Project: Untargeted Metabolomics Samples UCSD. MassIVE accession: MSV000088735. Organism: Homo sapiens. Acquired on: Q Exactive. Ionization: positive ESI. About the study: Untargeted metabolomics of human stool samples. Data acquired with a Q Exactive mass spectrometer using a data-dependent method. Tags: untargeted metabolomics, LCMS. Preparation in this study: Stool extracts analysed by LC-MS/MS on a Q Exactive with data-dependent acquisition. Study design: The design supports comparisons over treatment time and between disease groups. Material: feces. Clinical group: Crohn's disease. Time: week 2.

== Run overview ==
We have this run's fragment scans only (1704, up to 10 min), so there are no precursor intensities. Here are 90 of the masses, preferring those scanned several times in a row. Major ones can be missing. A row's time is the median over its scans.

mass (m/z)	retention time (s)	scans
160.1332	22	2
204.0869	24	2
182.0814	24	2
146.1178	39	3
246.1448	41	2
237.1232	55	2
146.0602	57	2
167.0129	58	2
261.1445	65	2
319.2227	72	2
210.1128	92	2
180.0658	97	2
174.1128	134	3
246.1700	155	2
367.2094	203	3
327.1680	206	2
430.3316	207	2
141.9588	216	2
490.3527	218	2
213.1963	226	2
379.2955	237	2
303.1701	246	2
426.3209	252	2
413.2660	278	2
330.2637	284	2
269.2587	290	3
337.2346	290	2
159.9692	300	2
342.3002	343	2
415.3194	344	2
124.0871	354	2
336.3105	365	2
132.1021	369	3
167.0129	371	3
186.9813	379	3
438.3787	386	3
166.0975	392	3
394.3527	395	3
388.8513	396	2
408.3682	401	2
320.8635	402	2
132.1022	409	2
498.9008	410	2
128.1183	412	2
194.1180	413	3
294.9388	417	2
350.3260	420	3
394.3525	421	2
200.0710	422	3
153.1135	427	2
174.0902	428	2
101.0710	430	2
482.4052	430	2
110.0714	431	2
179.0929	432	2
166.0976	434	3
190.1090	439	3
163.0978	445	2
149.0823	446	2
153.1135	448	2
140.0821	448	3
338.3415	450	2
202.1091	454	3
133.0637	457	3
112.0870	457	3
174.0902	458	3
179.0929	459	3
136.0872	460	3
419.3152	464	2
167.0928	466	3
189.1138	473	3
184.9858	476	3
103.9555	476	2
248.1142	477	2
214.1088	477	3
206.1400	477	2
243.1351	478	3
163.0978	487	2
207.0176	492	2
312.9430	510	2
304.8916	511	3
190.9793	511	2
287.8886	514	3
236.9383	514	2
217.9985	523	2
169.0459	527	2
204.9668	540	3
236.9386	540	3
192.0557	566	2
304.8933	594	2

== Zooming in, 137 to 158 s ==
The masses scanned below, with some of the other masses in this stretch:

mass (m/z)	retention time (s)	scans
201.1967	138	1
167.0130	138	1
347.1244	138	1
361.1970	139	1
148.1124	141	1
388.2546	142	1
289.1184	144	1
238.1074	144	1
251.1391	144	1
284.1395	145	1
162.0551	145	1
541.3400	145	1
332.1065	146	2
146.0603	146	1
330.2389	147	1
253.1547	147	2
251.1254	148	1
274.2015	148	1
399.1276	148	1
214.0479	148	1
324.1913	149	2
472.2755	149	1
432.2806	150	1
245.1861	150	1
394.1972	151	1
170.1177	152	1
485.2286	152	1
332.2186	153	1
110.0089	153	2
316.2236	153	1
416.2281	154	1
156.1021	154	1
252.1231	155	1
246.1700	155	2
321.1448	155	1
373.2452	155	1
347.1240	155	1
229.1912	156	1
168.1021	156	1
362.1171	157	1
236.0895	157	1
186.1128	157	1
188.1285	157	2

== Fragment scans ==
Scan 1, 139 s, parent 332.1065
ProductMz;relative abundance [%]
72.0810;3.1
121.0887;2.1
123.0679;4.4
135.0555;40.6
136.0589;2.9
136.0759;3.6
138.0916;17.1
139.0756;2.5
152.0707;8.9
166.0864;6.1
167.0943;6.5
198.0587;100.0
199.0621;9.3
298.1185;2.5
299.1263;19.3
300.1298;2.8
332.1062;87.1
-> C16H18N3O3S+; most likely C16H17N3O3S as [M+H]+. No structure assigned.
Peak assignments:
- 332.1062 precursor
- 299.1263 C16H17N3O3+•
- 198.0587 C9H12NO2S+
- 166.0864 C9H12NO2+
- 152.0707 C8H10NO2+
- 138.0916 C8H12NO+
- 135.0555 C7H7N2O+
Possible structures for C16H17N3O3S [M+H]+ (probability):
- 15% COc1c(CO)cnc(CSc2nc3ccc(O)cc3[nH]2)c1C (in silico)
- 8% COc1c(C)cnc(CSc2nc3ccc(O)cc3[nH]2)c1OC
- 77% not listed

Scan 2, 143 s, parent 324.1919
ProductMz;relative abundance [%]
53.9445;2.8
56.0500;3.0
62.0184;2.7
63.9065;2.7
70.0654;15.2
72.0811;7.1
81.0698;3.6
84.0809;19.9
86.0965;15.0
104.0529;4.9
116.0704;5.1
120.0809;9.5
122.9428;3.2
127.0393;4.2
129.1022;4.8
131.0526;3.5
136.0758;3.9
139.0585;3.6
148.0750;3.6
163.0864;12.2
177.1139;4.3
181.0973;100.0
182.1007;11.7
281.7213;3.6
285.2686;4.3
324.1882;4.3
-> C16H26N3O4+; most likely C16H25N3O4 as [M+H]+. No structure assigned. This scan alone may not settle the call.
Peak assignments:
- 324.1882 precursor
- 181.0973 C9H13N2O2+
- 163.0864 C9H11N2O+
- 129.1022 C6H13N2O+
- 127.0393 C6H7O3+
- 120.0809 C8H10N+
- 116.0704 C5H10NO2+
- 86.0965 C5H12N+
- 84.0809 C5H10N+
- 72.0811 C4H10N+
- 70.0654 C4H8N+

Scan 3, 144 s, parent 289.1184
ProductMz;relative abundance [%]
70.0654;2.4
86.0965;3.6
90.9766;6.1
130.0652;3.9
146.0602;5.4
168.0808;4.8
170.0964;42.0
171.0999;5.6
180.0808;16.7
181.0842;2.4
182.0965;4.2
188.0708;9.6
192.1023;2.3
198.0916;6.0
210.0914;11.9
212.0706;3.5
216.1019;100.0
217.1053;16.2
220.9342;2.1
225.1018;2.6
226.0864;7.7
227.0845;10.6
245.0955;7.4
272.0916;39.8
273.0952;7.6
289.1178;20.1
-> [M+H]+ of C15H16N2O4; best candidate, uncertain: O=C(O)CCC1NC(C(=O)O)Cc2c1[nH]c1ccccc21. Class: Harmala alkaloids.
Peak assignments:
- 289.1178 precursor
- 272.0916 C15H14NO4+
- 226.0864 C14H12NO2+
- 216.1019 C13H14NO2+
- 210.0914 C14H12NO+
- 198.0916 C13H12NO+
- 188.0708 C11H10NO2+
- 182.0965 C13H12N+
- 180.0808 C13H10N+
- 170.0964 C12H12N+
- 168.0808 C12H10N+
- 146.0602 C9H8NO+
Possible structures for C15H16N2O4 [M+H]+ (probability):
- 57% O=C(O)CCC1NC(C(=O)O)Cc2c1[nH]c1ccccc21
- 4% O=C(O)CCC1(C(=O)O)NCCc2c1[nH]c1ccccc21
- 39% not listed

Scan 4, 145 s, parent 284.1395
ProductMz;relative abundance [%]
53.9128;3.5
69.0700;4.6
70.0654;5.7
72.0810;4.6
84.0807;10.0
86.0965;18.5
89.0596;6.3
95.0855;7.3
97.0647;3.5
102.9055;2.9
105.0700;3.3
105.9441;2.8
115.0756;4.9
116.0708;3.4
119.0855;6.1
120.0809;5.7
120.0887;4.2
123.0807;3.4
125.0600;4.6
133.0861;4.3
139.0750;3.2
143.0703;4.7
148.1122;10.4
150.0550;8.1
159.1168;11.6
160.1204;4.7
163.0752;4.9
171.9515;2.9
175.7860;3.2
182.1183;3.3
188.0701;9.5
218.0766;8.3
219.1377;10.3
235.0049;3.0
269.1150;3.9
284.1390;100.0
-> Ion formula probably C16H18N3O2+. This ion alone may not settle the call.
Peak assignments:
- 284.1390 precursor
- 188.0701 C11H10NO2+
- 163.0752 C10H11O2+
- 159.1168 C12H15+
- 150.0550 C8H8NO2+
- 148.1122 C10H14N+
- 139.0750 C8H11O2+
- 125.0600 C7H9O2+
- 123.0807 C8H11O+
- 120.0809 C8H10N+
- 119.0855 C9H11+
- 116.0708 C5H10NO2+
- 115.0756 C6H11O2+
- 105.0700 C8H9+
- 97.0647 C6H9O+
- 95.0855 C7H11+
- 86.0965 C5H12N+
- 84.0807 C5H10N+
- 72.0810 C4H10N+
- 70.0654 C4H8N+
- 69.0700 C5H9+

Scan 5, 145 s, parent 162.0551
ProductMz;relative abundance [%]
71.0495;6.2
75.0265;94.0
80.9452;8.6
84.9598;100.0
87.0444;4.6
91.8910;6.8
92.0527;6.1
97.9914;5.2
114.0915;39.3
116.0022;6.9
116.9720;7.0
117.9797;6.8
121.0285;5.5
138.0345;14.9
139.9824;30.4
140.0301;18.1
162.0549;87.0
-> Ion formula probably C9H8NO2+. This scan alone may not settle the call. Much of the strong signal is not assigned to this ion.

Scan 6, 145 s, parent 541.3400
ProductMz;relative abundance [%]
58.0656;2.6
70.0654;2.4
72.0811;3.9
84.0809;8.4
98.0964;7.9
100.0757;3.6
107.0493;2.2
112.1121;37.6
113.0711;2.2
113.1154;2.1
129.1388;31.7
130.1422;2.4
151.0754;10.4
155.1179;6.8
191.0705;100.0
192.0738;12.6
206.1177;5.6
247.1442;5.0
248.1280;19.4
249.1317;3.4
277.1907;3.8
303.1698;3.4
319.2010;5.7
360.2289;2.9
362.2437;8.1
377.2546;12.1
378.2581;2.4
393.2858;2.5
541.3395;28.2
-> C30H45N4O5+; most likely C30H44N4O5 as [M+H]+. No structure assigned.
Peak assignments:
- 541.3395 precursor
- 377.2546 C20H33N4O3+
- 362.2437 C20H32N3O3+
- 319.2010 C18H27N2O3+
- 248.1280 C14H18NO3+
- 247.1442 C14H19N2O2+
- 206.1177 C12H16NO2+
- 191.0705 C11H11O3+
- 155.1179 C8H15N2O+
- 151.0754 C9H11O2+
- 129.1388 C7H17N2+
- 112.1121 C7H14N+
- 98.0964 C6H12N+
- 84.0809 C5H10N+

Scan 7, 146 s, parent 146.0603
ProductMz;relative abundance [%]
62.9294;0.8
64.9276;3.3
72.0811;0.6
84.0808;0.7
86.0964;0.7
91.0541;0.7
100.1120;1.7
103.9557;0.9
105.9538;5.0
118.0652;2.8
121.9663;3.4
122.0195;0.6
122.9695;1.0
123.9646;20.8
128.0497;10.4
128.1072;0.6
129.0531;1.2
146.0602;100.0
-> Ion formula probably C9H8NO+.

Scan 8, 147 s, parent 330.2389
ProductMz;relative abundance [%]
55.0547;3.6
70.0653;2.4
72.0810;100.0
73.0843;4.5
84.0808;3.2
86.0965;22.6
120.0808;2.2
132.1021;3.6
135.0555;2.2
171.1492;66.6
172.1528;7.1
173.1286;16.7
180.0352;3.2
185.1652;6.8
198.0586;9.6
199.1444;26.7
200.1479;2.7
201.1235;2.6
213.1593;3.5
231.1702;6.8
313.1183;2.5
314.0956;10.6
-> C16H32N3O4+; most likely C16H31N3O4 as [M+H]+. No structure assigned.
Peak assignments:
- 231.1702 C11H23N2O3+
- 199.1444 C10H19N2O2+
- 185.1652 C10H21N2O+
- 173.1286 C8H17N2O2+
- 171.1492 C9H19N2O+
- 86.0965 C5H12N+
- 72.0810 C4H10N+
Possible structures for C16H31N3O4 [M+H]+ (probability):
- 29% Val-Val-Leu, CC(C)CC(NC(=O)C(NC(=O)C(N)C(C)C)C(C)C)C(=O)O
- 18% Val-Val-Ile, CCC(C)C(NC(=O)C(NC(=O)C(N)C(C)C)C(C)C)C(=O)O
- 53% not listed

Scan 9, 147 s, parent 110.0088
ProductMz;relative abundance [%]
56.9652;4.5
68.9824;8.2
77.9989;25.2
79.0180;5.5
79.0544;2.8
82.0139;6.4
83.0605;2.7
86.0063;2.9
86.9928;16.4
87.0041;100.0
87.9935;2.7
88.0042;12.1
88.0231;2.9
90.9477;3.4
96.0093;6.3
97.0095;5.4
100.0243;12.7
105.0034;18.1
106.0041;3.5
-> Reads as magnesium adduct ion (MgC3H4NO2+).

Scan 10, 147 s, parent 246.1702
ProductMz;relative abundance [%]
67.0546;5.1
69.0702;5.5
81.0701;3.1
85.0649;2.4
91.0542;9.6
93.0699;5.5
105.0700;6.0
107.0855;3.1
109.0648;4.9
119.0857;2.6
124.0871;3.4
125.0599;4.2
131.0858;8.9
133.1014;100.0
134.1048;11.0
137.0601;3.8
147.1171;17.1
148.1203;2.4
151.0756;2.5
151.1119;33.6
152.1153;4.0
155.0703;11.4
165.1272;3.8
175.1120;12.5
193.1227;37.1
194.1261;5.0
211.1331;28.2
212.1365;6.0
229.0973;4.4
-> C12H24NO4+; most likely C12H20O4 as [M+NH4]+. No structure assigned.
Peak assignments:
- 211.1331 C12H19O3+
- 193.1227 C12H17O2+
- 175.1120 C12H15O+
- 151.1119 C10H15O+
- 147.1171 C11H15+
- 133.1014 C10H13+
- 131.0858 C10H11+
- 125.0599 C7H9O2+
- 109.0648 C7H9O+
- 105.0700 C8H9+
- 93.0699 C7H9+
- 91.0542 C7H7+
- 69.0702 C5H9+
- 67.0546 C5H7+
Possible structures for C12H20O4 [M+NH4]+ (probability):
- 19% 11-hydroxy-9,10-dihydrojasmonic acid, CC(O)CCCC1C(=O)CCC1CC(=O)O
- 3% 12-hydroxy-9,10-dihydrojasmonic acid, O=C(O)CC1CCC(=O)C1CCCCCO
- 78% not listed

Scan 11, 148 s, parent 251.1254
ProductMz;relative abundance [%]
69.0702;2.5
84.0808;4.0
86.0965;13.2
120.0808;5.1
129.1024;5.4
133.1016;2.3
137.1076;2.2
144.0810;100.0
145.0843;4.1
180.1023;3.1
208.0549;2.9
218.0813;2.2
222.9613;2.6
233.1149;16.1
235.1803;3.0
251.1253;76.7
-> Losses from the precursor: H2O to 233.1149. Small ions: 144.0810 C10H10N+, 129.1024 C6H13N2O+, 120.0808 C8H10N+, 86.0965 C5H12N+. Formula: undetermined. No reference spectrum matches.

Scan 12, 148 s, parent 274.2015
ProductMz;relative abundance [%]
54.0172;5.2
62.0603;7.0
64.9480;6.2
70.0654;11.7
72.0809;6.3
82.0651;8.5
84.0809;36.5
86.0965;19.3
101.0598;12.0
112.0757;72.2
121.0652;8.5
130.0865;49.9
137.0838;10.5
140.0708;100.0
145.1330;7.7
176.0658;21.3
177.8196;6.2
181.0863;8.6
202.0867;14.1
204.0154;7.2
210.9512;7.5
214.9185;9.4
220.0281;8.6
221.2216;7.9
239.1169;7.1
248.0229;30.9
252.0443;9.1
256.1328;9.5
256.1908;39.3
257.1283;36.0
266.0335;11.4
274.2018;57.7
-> C14H28NO4+; most likely C14H27NO4 as [M+H]+. No structure assigned.
Peak assignments:
- 274.2018 precursor
- 256.1908 C14H26NO3+
- 140.0708 C7H10NO2+
- 137.0838 C8H11NO+•
- 130.0865 C6H12NO2+
- 121.0652 C8H9O+
- 112.0757 C6H10NO+
- 101.0598 C5H9O2+
- 86.0965 C5H12N+
- 84.0809 C5H10N+
- 82.0651 C5H8N+
- 72.0809 C4H10N+
- 70.0654 C4H8N+
- 62.0603 C2H8NO+

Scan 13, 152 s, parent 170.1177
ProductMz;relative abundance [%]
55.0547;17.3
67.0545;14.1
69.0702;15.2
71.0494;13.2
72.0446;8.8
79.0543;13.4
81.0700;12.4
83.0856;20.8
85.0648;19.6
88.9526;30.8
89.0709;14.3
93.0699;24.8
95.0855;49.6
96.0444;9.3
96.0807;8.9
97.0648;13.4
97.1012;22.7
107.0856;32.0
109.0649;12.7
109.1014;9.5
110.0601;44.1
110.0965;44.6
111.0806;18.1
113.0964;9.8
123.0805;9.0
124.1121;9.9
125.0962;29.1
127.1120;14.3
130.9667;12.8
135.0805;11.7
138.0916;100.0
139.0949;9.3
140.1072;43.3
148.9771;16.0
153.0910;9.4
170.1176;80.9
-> The ion is C9H16NO2+.
Peak assignments:
- 170.1176 precursor
- 153.0910 C9H13O2+
- 140.1072 C8H14NO+
- 138.0916 C8H12NO+
- 135.0805 C9H11O+
- 127.1120 C8H15O+
- 125.0962 C8H13O+
- 124.1121 C8H14N+
- 123.0805 C8H11O+
- 113.0964 C7H13O+
- 111.0806 C7H11O+
- 110.0965 C7H12N+
- 110.0601 C6H8NO+
- 109.1014 C8H13+
- 109.0649 C7H9O+
- 107.0856 C8H11+
- 97.1012 C7H13+
- 97.0648 C6H9O+
- 96.0807 C6H10N+
- 96.0444 C5H6NO+
- 95.0855 C7H11+
- 93.0699 C7H9+
- 85.0648 C5H9O+
- 83.0856 C6H11+
- 81.0700 C6H9+
- 79.0543 C6H7+
- 72.0446 C3H6NO+
- 71.0494 C4H7O+
- 69.0702 C5H9+
- 67.0545 C5H7+
- 55.0547 C4H7+

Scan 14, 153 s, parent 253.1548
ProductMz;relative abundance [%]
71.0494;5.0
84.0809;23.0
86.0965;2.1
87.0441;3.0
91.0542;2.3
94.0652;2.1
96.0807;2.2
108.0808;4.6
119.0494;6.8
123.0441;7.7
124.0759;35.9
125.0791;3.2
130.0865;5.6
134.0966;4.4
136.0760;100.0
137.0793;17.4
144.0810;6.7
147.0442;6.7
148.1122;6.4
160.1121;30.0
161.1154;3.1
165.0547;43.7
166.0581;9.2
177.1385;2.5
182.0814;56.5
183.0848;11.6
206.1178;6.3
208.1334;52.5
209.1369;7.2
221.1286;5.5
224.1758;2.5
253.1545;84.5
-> Ion formula probably C13H21N2O3+. This ion alone may not settle the call.
Peak assignments:
- 253.1545 precursor
- 221.1286 C12H17N2O2+
- 208.1334 C12H18NO2+
- 206.1178 C12H16NO2+
- 182.0814 C9H12NO3+
- 165.0547 C9H9O3+
- 160.1121 C11H14N+
- 148.1122 C10H14N+
- 144.0810 C10H10N+
- 136.0760 C8H10NO+
- 134.0966 C9H12N+
- 130.0865 C6H12NO2+
- 124.0759 C7H10NO+
- 123.0441 C7H7O2+
- 119.0494 C8H7O+
- 108.0808 C7H10N+
- 84.0809 C5H10N+
- 71.0494 C4H7O+

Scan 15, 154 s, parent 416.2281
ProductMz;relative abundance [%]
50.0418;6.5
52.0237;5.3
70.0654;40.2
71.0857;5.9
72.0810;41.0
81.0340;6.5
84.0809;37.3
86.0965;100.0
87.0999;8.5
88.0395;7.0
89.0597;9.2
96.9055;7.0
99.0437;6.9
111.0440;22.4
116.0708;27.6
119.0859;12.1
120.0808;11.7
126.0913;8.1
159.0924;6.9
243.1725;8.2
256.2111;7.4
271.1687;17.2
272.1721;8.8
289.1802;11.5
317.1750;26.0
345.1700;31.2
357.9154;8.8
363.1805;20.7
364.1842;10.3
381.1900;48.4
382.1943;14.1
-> The ion is C20H34NO8+.
Peak assignments:
- 381.1900 C20H29O7+
- 363.1805 C20H27O6+
- 345.1700 C20H25O5+
- 317.1750 C19H25O4+
- 289.1802 C18H25O3+
- 271.1687 C18H23O2+
- 119.0859 C9H11+
- 111.0440 C6H7O2+
- 99.0437 C5H7O2+
- 89.0597 C4H9O2+
- 81.0340 C5H5O+
- 71.0857 C5H11+

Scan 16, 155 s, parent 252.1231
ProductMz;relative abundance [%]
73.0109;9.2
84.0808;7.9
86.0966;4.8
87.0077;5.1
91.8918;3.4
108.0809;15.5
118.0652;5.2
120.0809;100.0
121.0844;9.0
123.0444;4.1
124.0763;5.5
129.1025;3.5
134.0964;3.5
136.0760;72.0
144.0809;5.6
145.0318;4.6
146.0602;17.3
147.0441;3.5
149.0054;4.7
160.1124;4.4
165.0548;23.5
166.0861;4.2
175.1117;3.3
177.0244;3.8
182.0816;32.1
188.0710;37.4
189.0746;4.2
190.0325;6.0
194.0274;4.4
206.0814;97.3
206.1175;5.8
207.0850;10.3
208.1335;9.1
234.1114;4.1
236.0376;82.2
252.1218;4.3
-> [M+H]+ of C13H17NO4; probably Tyr-C4:0, CCCC(=O)NC(Cc1ccc(O)cc1)C(=O)O or a near isomer.
Peak assignments:
- 252.1218 precursor
- 208.1335 C12H18NO2+
- 206.1175 C12H16NO2+
- 206.0814 C11H12NO3+
- 188.0710 C11H10NO2+
- 182.0816 C9H12NO3+
- 166.0861 C9H12NO2+
- 165.0548 C9H9O3+
- 160.1124 C11H14N+
- 146.0602 C9H8NO+
- 144.0809 C10H10N+
- 136.0760 C8H10NO+
- 124.0763 C7H10NO+
- 123.0444 C7H7O2+
- 120.0809 C8H10N+
- 118.0652 C8H8N+
- 108.0809 C7H10N+
- 87.0077 C3H3O3+
- 86.0966 C5H12N+
- 84.0808 C5H10N+
Possible structures for C13H17NO4 [M+H]+ (probability):
- 46% Tyr-C4:0, CCCC(=O)NC(Cc1ccc(O)cc1)C(=O)O
- 3% CC(C)C(=O)NC(Cc1ccc(O)cc1)C(=O)O
- 51% not listed

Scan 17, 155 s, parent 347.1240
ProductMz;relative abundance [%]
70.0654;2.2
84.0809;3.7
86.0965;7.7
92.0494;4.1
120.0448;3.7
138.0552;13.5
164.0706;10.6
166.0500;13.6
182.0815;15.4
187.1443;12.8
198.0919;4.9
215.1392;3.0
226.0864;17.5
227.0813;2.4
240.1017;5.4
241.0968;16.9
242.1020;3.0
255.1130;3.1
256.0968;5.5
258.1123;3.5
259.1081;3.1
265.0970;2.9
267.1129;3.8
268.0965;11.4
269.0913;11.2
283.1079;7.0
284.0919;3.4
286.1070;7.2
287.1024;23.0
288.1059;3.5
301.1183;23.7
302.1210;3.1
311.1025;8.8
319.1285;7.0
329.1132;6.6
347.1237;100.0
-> C17H19N2O6+; most likely C17H18N2O6 as [M+H]+. No structure assigned.
Peak assignments:
- 347.1237 precursor
- 329.1132 C17H17N2O5+
- 319.1285 C16H19N2O5+
- 311.1025 C17H15N2O4+
- 301.1183 C16H17N2O4+
- 287.1024 C15H15N2O4+
- 286.1070 C16H16NO4+
- 284.0919 C16H14NO4+
- 283.1079 C16H15N2O3+
- 269.0913 C15H13N2O3+
- 268.0965 C16H14NO3+
- 267.1129 C16H15N2O2+
- 265.0970 C16H13N2O2+
- 259.1081 C14H15N2O3+
- 258.1123 C15H16NO3+
- 256.0968 C15H14NO3+
- 255.1130 C15H15N2O2+
- 241.0968 C14H13N2O2+
- 240.1017 C15H14NO2+
- 227.0813 C13H11N2O2+
- 226.0864 C14H12NO2+
- 198.0919 C13H12NO+
- 182.0815 C9H12NO3+
- 166.0500 C8H8NO3+
- 164.0706 C9H10NO2+
- 138.0552 C7H8NO2+
- 120.0448 C7H6NO+
- 92.0494 C6H6N+
- 86.0965 C5H12N+
- 84.0809 C5H10N+
- 70.0654 C4H8N+

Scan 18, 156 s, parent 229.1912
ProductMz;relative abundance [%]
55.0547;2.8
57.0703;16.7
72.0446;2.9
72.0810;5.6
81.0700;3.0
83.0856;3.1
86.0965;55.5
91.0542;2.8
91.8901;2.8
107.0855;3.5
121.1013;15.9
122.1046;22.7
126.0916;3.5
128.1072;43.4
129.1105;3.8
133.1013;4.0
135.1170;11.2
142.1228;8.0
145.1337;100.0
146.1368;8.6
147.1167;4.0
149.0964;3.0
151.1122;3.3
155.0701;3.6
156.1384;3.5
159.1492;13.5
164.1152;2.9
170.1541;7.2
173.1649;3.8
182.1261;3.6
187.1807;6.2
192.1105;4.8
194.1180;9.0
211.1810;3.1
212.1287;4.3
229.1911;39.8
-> The ion is C12H25N2O2+. Class: Carboximidic acids and derivatives.
Peak assignments:
- 229.1911 precursor
- 187.1807 C10H23N2O+
- 170.1541 C10H20NO+
- 159.1492 C8H19N2O+
- 145.1337 C7H17N2O+
- 142.1228 C8H16NO+
- 135.1170 C10H15+
- 128.1072 C7H14NO+
- 121.1013 C9H13+
- 86.0965 C5H12N+
- 72.0810 C4H10N+
- 57.0703 C4H9+

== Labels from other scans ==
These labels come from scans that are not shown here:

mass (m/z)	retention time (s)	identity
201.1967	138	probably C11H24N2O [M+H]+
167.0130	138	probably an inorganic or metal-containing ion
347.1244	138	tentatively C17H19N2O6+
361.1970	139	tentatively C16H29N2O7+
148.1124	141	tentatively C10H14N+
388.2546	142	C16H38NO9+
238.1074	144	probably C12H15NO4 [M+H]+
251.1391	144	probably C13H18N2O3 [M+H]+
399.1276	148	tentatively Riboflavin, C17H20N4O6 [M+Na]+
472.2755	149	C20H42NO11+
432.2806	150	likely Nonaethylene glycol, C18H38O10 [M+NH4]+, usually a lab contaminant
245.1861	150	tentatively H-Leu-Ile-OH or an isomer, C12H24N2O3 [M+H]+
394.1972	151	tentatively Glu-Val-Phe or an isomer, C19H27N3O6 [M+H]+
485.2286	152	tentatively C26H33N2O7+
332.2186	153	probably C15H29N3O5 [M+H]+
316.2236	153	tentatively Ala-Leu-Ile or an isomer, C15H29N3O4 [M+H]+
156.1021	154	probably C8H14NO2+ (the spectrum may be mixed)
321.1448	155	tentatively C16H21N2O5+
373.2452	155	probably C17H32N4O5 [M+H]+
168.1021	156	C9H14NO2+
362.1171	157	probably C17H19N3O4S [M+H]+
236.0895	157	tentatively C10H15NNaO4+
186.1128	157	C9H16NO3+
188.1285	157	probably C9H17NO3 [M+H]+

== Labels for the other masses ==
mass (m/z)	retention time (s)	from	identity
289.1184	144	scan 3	tentatively O=C(O)CCC1NC(C(=O)O)Cc2c1[nH]c1ccccc21, C15H16N2O4 [M+H]+
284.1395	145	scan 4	tentatively C16H18N3O2+
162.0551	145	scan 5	tentatively C9H8NO2+ (the spectrum may be mixed)
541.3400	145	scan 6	probably C30H44N4O5 [M+H]+
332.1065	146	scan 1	probably C16H17N3O3S [M+H]+
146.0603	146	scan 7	tentatively C9H8NO+
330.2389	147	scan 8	probably C16H31N3O4 [M+H]+
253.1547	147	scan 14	tentatively C13H21N2O3+
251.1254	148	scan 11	unassigned
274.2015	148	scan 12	probably C14H27NO4 [M+H]+
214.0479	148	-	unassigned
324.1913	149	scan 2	probably C16H25N3O4 [M+H]+
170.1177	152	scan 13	C9H16NO2+
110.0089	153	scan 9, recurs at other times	probably a magnesium adduct ion (perhaps background, or a peak's tail)
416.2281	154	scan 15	C20H34NO8+
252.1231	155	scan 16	likely Tyr-C4:0 or an isomer, C13H17NO4 [M+H]+
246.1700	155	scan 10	probably C12H20O4 [M+NH4]+
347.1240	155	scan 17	probably C17H18N2O6 [M+H]+
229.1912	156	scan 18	C12H25N2O2+